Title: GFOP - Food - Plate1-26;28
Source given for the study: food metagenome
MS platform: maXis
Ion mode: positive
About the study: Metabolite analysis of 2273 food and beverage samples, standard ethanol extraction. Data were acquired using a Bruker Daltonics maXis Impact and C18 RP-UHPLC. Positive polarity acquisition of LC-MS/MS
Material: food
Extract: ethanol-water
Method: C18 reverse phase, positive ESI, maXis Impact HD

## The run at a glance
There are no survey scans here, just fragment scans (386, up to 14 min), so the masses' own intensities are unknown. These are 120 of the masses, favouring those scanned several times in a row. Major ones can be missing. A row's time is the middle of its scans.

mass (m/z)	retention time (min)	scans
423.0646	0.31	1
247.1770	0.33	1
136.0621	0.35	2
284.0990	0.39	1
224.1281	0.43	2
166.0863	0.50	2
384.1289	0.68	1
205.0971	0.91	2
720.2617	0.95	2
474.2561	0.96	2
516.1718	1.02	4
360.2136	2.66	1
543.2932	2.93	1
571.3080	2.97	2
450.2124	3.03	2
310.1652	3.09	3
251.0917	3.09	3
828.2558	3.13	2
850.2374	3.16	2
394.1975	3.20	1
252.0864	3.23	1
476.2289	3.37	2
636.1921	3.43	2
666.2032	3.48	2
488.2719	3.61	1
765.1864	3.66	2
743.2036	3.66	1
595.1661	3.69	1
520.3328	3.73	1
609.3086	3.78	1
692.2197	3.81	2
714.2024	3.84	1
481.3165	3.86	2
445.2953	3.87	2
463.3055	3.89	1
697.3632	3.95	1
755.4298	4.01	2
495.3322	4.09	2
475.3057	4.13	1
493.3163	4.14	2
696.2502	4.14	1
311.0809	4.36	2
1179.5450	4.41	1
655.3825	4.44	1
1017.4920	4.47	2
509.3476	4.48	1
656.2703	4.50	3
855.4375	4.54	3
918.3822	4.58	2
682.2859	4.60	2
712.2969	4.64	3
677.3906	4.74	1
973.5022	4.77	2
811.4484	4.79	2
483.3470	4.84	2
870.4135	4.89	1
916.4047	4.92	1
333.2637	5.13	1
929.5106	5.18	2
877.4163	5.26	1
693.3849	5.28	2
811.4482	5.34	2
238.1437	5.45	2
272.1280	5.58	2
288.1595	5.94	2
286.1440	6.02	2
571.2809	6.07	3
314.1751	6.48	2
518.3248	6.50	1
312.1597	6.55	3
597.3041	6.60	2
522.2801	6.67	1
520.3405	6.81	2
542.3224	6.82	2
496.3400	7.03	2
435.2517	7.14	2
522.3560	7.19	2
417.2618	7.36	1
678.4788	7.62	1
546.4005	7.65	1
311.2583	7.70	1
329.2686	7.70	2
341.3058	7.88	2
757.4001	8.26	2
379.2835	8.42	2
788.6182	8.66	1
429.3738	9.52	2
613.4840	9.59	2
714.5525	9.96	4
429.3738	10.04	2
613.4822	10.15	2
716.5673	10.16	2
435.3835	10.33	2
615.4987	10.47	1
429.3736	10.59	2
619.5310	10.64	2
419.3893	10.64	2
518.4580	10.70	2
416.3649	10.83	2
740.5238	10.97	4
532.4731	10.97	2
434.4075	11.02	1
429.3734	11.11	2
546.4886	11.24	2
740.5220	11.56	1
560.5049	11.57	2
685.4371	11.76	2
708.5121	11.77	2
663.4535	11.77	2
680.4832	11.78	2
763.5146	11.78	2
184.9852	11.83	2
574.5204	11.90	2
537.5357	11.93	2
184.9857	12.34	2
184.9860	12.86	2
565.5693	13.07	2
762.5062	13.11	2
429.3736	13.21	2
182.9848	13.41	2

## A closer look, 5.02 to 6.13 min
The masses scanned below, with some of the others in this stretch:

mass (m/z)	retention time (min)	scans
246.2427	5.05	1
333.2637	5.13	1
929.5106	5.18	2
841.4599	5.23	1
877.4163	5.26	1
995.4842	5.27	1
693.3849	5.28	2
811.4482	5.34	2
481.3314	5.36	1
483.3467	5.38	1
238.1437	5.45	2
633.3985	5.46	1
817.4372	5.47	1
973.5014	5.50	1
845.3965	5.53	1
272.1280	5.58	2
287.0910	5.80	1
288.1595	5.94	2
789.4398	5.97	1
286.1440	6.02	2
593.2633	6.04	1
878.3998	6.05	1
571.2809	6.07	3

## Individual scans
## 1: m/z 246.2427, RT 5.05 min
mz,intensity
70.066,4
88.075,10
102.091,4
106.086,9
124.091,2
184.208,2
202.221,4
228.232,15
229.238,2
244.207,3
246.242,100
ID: The ion is C14H32NO2+.
Peak formulas, by exact mass: m/z 228.232 C14H30NO+; m/z 246.242 precursor

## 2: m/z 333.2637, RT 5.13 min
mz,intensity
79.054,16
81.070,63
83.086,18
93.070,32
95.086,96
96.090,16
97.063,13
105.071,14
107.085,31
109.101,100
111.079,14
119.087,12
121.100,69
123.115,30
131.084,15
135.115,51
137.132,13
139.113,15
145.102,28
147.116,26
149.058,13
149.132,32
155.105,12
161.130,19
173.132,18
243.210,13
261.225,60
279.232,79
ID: Likely formula C18H36O5 ([M+H]+, ion C18H37O5+). Class: Fatty Acyls.
Peak formulas, by exact mass: m/z 79.054 C6H7+; m/z 81.070 C6H9+; m/z 83.086 C6H11+; m/z 93.070 C7H9+; m/z 95.086 C7H11+; m/z 107.085 C8H11+; m/z 109.101 C8H13+; m/z 121.100 C9H13+; m/z 137.132 C10H17+; m/z 139.113 C9H15O+; m/z 145.102 C11H13+; m/z 147.116 C11H15+; m/z 149.132 C11H17+; m/z 173.132 C13H17+; m/z 243.210 C18H27+; m/z 279.232 C18H31O2+

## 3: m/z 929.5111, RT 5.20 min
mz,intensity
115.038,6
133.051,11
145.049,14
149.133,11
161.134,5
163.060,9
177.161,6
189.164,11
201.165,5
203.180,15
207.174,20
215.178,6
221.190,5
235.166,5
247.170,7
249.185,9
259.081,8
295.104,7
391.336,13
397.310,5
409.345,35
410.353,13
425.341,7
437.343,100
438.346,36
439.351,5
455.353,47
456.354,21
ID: Likely formula C47H76O18 ([M+H]+, ion C47H77O18+). Class: Prenol lipids.
Candidates for C47H76O18 [M+H]+, with the chance of each: Medicoside F, CC1(C)CCC2(C(=O)OC3OC(CO)C(O)C(O)C3O)CCC3(C)C(=CCC4C5(C)CCC(OC6OCC(O)C(O)C6OC6OC(CO)C(O)C(O)C6O)C(C)(CO)C5CCC43C)C2C1: 0.04; CC1(C)CCC2(C(=O)O)CCC3(C)C(=CCC4C5(C)CCC(OC6OCC(O)C(O)C6OC6OC(CO)C(O)C(OC7OC(CO)C(O)C(O)C7O)C6O)C(C)(CO)C5CCC43C)C2C1: 0.04; CC1(C)CCC2(C(=O)O)CCC3(C)C(=CCC4C5(C)CCC(OC6OCC(OC7OC(CO)C(OC8OC(CO)C(O)C(O)C8O)C(O)C7O)C(O)C6O)C(C)(CO)C5CCC43C)C2C1: 0.04; something else: 0.88
Peak formulas, by exact mass: m/z 145.049 C6H9O4+; m/z 149.133 C11H17+; m/z 163.060 C6H11O5+; m/z 189.164 C14H21+; m/z 203.180 C15H23+; m/z 207.174 C14H23O+; m/z 221.190 C15H25O+; m/z 247.170 C16H23O2+; m/z 249.185 C16H25O2+; m/z 259.081 C11H15O7+; m/z 295.104 C11H19O9+; m/z 391.336 C29H43+; m/z 397.310 C27H41O2+; m/z 409.345 C29H45O+; m/z 410.353 C29H46O+•; m/z 425.341 C29H45O2+; m/z 437.343 C30H45O2+; m/z 455.353 C30H47O3+

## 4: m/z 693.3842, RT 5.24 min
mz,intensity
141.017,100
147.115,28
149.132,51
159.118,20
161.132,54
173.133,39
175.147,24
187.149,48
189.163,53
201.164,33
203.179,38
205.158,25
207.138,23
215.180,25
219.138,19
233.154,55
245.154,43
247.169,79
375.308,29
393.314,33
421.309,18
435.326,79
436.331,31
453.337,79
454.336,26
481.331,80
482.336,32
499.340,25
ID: Likely formula C37H56O12 ([M+H]+, ion C37H57O12+).
Peak formulas, by exact mass: m/z 141.017 C6H5O4+; m/z 149.132 C11H17+; m/z 161.132 C12H17+; m/z 173.133 C13H17+; m/z 175.147 C13H19+; m/z 187.149 C14H19+; m/z 189.163 C14H21+; m/z 201.164 C15H21+; m/z 203.179 C15H23+; m/z 205.158 C14H21O+; m/z 207.138 C13H19O2+; m/z 215.180 C16H23+; m/z 219.138 C14H19O2+; m/z 233.154 C15H21O2+; m/z 245.154 C16H21O2+; m/z 247.169 C16H23O2+; m/z 393.314 C28H41O+; m/z 421.309 C29H41O2+; m/z 435.326 C30H43O2+; m/z 453.337 C30H45O3+; m/z 481.331 C31H45O4+; m/z 499.340 C31H47O5+

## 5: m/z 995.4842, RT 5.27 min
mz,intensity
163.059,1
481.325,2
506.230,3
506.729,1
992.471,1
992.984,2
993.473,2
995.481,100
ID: The ion is C48H76NaO20+. This ion alone may not settle the call.

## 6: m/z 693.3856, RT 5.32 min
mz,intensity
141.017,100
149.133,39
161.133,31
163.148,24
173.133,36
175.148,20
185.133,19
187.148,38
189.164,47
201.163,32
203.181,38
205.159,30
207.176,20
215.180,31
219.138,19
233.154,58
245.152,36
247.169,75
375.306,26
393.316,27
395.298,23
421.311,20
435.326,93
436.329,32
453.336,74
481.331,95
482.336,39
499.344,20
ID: Likely formula C37H56O12 ([M+H]+, ion C37H57O12+).
Peak formulas, by exact mass: m/z 149.133 C11H17+; m/z 161.133 C12H17+; m/z 163.148 C12H19+; m/z 173.133 C13H17+; m/z 175.148 C13H19+; m/z 185.133 C14H17+; m/z 187.148 C14H19+; m/z 189.164 C14H21+; m/z 205.159 C14H21O+; m/z 215.180 C16H23+; m/z 219.138 C14H19O2+; m/z 233.154 C15H21O2+; m/z 247.169 C16H23O2+; m/z 375.306 C28H39+; m/z 393.316 C28H41O+; m/z 421.311 C29H41O2+; m/z 435.326 C30H43O2+; m/z 453.336 C30H45O3+; m/z 481.331 C31H45O4+; m/z 499.344 C31H47O5+

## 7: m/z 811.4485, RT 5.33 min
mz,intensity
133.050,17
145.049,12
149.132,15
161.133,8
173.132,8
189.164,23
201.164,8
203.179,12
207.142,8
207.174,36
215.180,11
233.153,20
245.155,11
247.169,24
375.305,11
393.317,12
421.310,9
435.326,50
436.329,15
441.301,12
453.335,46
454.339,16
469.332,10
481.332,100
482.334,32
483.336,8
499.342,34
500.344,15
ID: [M+H]+ of C42H66O15; a weak lead is Esculentoside C, COC(=O)C1(C)CCC2(C(=O)O)CCC3(C)C(=CCC4C5(C)CCC(OC6OCC(OC7OC(CO)C(O)C(O)C7O)C(O)C6O)C(C)(CO)C5CCC43C)C2C1 or something close to it. Class: Prenol lipids.
Candidates for C42H66O15 [M+H]+, with the chance of each: Esculentoside C, COC(=O)C1(C)CCC2(C(=O)O)CCC3(C)C(=CCC4C5(C)CCC(OC6OCC(OC7OC(CO)C(O)C(O)C7O)C(O)C6O)C(C)(CO)C5CCC43C)C2C1: 0.13; COC(=O)C1(C)CCC2(C(=O)OC3OC(CO)C(O)C(O)C3O)CCC3(C)C(=CCC4C5(C)CCC(OC6OCC(O)C(O)C6O)C(C)(CO)C5CCC43C)C2C1: 0.13; COC(=O)C1(C)CCC2(C(=O)O)CCC3(C)C(=CCC4C5(C)CCC(OC6OCC(O)C(O)C6OC6OC(CO)C(O)C(O)C6O)C(C)(CO)C5CCC43C)C2C1: 0.07; something else: 0.67
Peak formulas, by exact mass: m/z 133.050 C5H9O4+; m/z 145.049 C6H9O4+; m/z 149.132 C11H17+; m/z 161.133 C12H17+; m/z 173.132 C13H17+; m/z 189.164 C14H21+; m/z 201.164 C15H21+; m/z 203.179 C15H23+; m/z 207.174 C14H23O+; m/z 215.180 C16H23+; m/z 233.153 C15H21O2+; m/z 247.169 C16H23O2+; m/z 375.305 C28H39+; m/z 421.310 C29H41O2+; m/z 435.326 C30H43O2+; m/z 441.301 C28H41O4+; m/z 453.335 C30H45O3+; m/z 469.332 C30H45O4+; m/z 481.332 C31H45O4+; m/z 499.342 C31H47O5+

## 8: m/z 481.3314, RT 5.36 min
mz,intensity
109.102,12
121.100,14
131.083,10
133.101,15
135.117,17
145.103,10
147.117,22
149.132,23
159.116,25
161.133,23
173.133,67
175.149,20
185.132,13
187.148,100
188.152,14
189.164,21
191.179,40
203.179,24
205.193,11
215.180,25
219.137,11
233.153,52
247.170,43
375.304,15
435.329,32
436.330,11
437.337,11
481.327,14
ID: The ion is C31H45O4+.
Peak formulas, by exact mass: m/z 109.102 C8H13+; m/z 133.101 C10H13+; m/z 135.117 C10H15+; m/z 147.117 C11H15+; m/z 149.132 C11H17+; m/z 161.133 C12H17+; m/z 173.133 C13H17+; m/z 175.149 C13H19+; m/z 185.132 C14H17+; m/z 187.148 C14H19+; m/z 189.164 C14H21+; m/z 191.179 C14H23+; m/z 203.179 C15H23+; m/z 215.180 C16H23+; m/z 233.153 C15H21O2+; m/z 247.170 C16H23O2+; m/z 375.304 C28H39+; m/z 481.327 precursor

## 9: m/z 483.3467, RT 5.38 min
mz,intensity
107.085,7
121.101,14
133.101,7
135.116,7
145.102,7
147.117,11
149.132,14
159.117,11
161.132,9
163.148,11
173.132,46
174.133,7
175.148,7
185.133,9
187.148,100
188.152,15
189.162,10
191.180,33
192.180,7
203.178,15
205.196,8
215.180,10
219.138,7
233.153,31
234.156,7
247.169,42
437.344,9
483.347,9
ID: The ion is C31H47O4+. Class: Prenol lipids.
Peak formulas, by exact mass: m/z 107.085 C8H11+; m/z 121.101 C9H13+; m/z 133.101 C10H13+; m/z 147.117 C11H15+; m/z 149.132 C11H17+; m/z 159.117 C12H15+; m/z 161.132 C12H17+; m/z 163.148 C12H19+; m/z 173.132 C13H17+; m/z 175.148 C13H19+; m/z 185.133 C14H17+; m/z 187.148 C14H19+; m/z 191.180 C14H23+; m/z 205.196 C15H25+; m/z 215.180 C16H23+; m/z 219.138 C14H19O2+; m/z 233.153 C15H21O2+; m/z 247.169 C16H23O2+; m/z 483.347 precursor

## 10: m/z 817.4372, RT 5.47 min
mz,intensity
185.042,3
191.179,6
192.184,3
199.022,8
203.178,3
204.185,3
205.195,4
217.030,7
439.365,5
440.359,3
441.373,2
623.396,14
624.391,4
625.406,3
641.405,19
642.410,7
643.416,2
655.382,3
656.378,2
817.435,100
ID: Likely Wedelin, CC1(C)CCC2(C(=O)OC3OC(CO)C(O)C(O)C3O)CCC3(C)C(=CCC4C5(C)CCC(OC6OC(C(=O)O)C(O)C(O)C6O)C(C)(C)C5CCC43C)C2C1 or a close isomer (C42H66O14, [M+Na]+). Class: Prenol lipids.
Candidates for C42H66O14 [M+Na]+, with the chance of each: Wedelin, CC1(C)CCC2(C(=O)OC3OC(CO)C(O)C(O)C3O)CCC3(C)C(=CCC4C5(C)CCC(OC6OC(C(=O)O)C(O)C(O)C6O)C(C)(C)C5CCC43C)C2C1: 0.21; CC1CCC2(C(=O)OC3OC(CO)C(O)C(O)C3O)CCC3(C)C(=CCC4C5(C)CCC(OC6OC(C(=O)O)C(O)C(O)C6O)C(C)(C)C5CCC43C)C2C1C: 0.07; CC1(C(=O)OC2OC(CO)C(O)C(O)C2O)CCC2(C)CCC3(C)C(=CCC4C5(C)CCC(OC6OC(C(=O)O)C(O)C(O)C6O)C(C)(C)C5CCC43C)C2C1: 0.03; something else: 0.69
Peak formulas, by exact mass: m/z 185.042 C6H10NaO5+; m/z 191.179 C14H23+; m/z 205.195 C15H25+; m/z 441.373 C30H49O2+; m/z 625.406 C36H58NaO7+; m/z 643.416 C36H60NaO8+; m/z 655.382 C36H56NaO9+; m/z 817.435 precursor

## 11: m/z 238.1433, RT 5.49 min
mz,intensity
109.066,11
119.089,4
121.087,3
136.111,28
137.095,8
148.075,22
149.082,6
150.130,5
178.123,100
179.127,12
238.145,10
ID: Likely formula C13H19NO3 ([M+H]+, ion C13H20NO3+). A better scan would help confirm this.
Peak formulas, by exact mass: m/z 137.095 C9H13O+; m/z 178.123 C11H16NO+; m/z 238.145 precursor

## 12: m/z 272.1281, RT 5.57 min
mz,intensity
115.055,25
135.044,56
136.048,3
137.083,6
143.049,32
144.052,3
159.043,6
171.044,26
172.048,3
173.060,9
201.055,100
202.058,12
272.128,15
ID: Putatively Piperyline (C16H17NO3, [M+H]+): O=C(C=CC=Cc1ccc2c(c1)OCO2)N1CCCC1. Belongs to Benzodioxoles.
Peak formulas, by exact mass: m/z 115.055 C9H7+; m/z 135.044 C8H7O2+; m/z 143.049 C10H7O+; m/z 159.043 C10H7O2+; m/z 171.044 C11H7O2+; m/z 173.060 C11H9O2+ (piece *C=CC=Cc1ccc2c(c1)OCO2); m/z 201.055 C12H9O3+ (piece *C(=O)C=CC=Cc1ccc2c(c1)OCO2); m/z 272.128 precursor

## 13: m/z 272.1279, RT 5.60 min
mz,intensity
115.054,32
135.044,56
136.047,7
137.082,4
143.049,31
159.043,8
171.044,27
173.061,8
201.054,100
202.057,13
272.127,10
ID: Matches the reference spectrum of Piperyline. Formula C16H17NO3, ion [M+H]+, structure O=C(C=CC=Cc1ccc2c(c1)OCO2)N1CCCC1. Compound class: Organoheterocyclic compounds > Benzodioxoles.
Peak formulas, by exact mass: m/z 115.054 C9H7+; m/z 135.044 C8H7O2+; m/z 143.049 C10H7O+; m/z 159.043 C10H7O2+; m/z 171.044 C11H7O2+; m/z 201.054 C12H9O3+ (piece *C(=O)C=CC=Cc1ccc2c(c1)OCO2); m/z 272.127 precursor

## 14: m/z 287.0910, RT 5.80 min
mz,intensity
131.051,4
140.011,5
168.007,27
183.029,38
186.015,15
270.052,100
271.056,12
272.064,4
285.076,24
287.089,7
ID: Ion formula probably C16H15O5+.

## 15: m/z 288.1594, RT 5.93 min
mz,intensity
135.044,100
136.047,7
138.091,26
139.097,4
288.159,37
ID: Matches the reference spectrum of Piperanine. Formula C17H21NO3, ion [M+H]+, structure O=C(C=CCCc1ccc2c(c1)OCO2)N1CCCCC1. Class: Organoheterocyclic compounds > Benzodioxoles.
Peak formulas, by exact mass: m/z 135.044 C8H7O2+ methylenedioxybenzyl or methoxybenzoyl; m/z 138.091 C8H12NO+ (piece *C=CC(=O)N1CCCCC1); m/z 288.159 precursor

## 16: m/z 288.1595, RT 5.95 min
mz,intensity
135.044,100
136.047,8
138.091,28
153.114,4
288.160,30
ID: C17H21NO3, seen as [M+H]+. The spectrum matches Piperanine, O=C(C=CCCc1ccc2c(c1)OCO2)N1CCCCC1 (MSI level 2). Compound class: Organoheterocyclic compounds > Benzodioxoles.
Peak formulas, by exact mass: m/z 135.044 C8H7O2+ methylenedioxybenzyl or methoxybenzoyl; m/z 138.091 C8H12NO+ (piece *C=CC(=O)N1CCCCC1); m/z 288.160 precursor

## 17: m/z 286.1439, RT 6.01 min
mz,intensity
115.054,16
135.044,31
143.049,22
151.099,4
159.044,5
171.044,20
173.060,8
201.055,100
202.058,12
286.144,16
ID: Putatively Piperine (C17H19NO3, [M+H]+): O=C(C=CC=Cc1ccc2c(c1)OCO2)N1CCCCC1. Compound class: Alkaloids and derivatives.
Peak formulas, by exact mass: m/z 115.054 C9H7+; m/z 135.044 C8H7O2+; m/z 143.049 C10H7O+; m/z 159.044 C10H7O2+; m/z 171.044 C11H7O2+; m/z 173.060 C11H9O2+ (piece *C=CC=Cc1ccc2c(c1)OCO2); m/z 201.055 C12H9O3+ (piece *C(=O)C=CC=Cc1ccc2c(c1)OCO2); m/z 286.144 precursor

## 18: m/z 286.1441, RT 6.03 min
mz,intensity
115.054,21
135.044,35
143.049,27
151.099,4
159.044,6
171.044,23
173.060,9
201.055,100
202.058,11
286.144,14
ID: Putatively Piperine (C17H19NO3, [M+H]+): O=C(C=CC=Cc1ccc2c(c1)OCO2)N1CCCCC1. (Alkaloids and derivatives).
Peak formulas, by exact mass: m/z 115.054 C9H7+; m/z 135.044 C8H7O2+; m/z 143.049 C10H7O+; m/z 159.044 C10H7O2+; m/z 171.044 C11H7O2+; m/z 173.060 C11H9O2+ (piece *C=CC=Cc1ccc2c(c1)OCO2); m/z 201.055 C12H9O3+ (piece *C(=O)C=CC=Cc1ccc2c(c1)OCO2); m/z 286.144 precursor

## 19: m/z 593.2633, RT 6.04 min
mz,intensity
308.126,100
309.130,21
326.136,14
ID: Appears at about the same time as scan 17, and together they fit one molecule, C17H19NO3, as [M+H]+ there and [2M+Na]+ here. The ion is then C34H38N2NaO6+.
Peak formulas, by exact mass: m/z 308.126 C17H19NNaO3+; m/z 326.136 C17H21NNaO4+

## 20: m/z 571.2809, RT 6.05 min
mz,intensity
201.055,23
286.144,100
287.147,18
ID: Appears at about the same time as scan 17, and the two masses fit one molecule, C17H19NO3, as [M+H]+ there and [2M+H]+ here. That would make the ion C34H39N2O6+.
Peak formulas, by exact mass: m/z 201.055 C12H9O3+; m/z 286.144 C17H20NO3+

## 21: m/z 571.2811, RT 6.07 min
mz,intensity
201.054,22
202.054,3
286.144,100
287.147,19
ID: Appears at about the same time as scan 17, and the two masses fit one molecule, C17H19NO3, as [M+H]+ there and [2M+H]+ here. The ion is then C34H39N2O6+.
Peak formulas, by exact mass: m/z 201.054 C12H9O3+; m/z 286.144 C17H20NO3+

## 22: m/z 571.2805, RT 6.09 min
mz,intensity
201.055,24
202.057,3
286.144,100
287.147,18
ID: Comes out with scan 17, and together they fit one molecule, C17H19NO3, as [M+H]+ there and [2M+H]+ here. So this ion is probably C34H39N2O6+.
Peak formulas, by exact mass: m/z 201.055 C12H9O3+; m/z 286.144 C17H20NO3+

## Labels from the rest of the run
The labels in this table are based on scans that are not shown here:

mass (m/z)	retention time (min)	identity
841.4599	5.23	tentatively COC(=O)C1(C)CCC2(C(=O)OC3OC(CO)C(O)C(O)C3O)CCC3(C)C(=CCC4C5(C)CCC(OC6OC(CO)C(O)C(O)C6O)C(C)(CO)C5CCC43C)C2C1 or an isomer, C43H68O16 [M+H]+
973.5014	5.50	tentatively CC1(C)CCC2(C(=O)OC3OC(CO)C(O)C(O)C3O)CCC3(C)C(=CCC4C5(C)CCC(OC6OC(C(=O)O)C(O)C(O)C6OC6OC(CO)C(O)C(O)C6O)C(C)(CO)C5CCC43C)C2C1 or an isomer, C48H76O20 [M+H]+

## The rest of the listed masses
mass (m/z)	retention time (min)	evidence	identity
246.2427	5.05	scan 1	C14H32NO2+
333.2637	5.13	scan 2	probably C18H36O5 [M+H]+
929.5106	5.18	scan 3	probably C47H76O18 [M+H]+
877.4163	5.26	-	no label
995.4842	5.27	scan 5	probably C48H76NaO20+
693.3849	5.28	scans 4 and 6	probably C37H56O12 [M+H]+
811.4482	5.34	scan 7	tentatively Esculentoside C or an isomer, C42H66O15 [M+H]+
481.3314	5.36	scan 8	C31H45O4+
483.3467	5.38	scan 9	C31H47O4+
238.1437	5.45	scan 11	probably C13H19NO3 [M+H]+
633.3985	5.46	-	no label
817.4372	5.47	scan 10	likely Wedelin or an isomer, C42H66O14 [M+Na]+
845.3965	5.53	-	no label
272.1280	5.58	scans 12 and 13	putatively Piperyline, C16H17NO3 [M+H]+
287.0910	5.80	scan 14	tentatively C16H15O5+
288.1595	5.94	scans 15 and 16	putatively Piperanine, C17H21NO3 [M+H]+
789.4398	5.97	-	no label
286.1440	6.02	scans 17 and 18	putatively Piperine, C17H19NO3 [M+H]+
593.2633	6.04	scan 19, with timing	probably [2M+Na]+ of the molecule that gives 286.1440 (putatively Piperine)
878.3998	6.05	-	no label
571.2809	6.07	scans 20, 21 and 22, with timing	probably [2M+H]+ of the molecule that gives 286.1440 (putatively Piperine)

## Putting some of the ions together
- At 6.02 min, 3 masses probably come from one molecule, putatively Piperine (C17H19NO3): 286.1440 [M+H]+, 571.2809 [2M+H]+ and 593.2633 [2M+Na]+.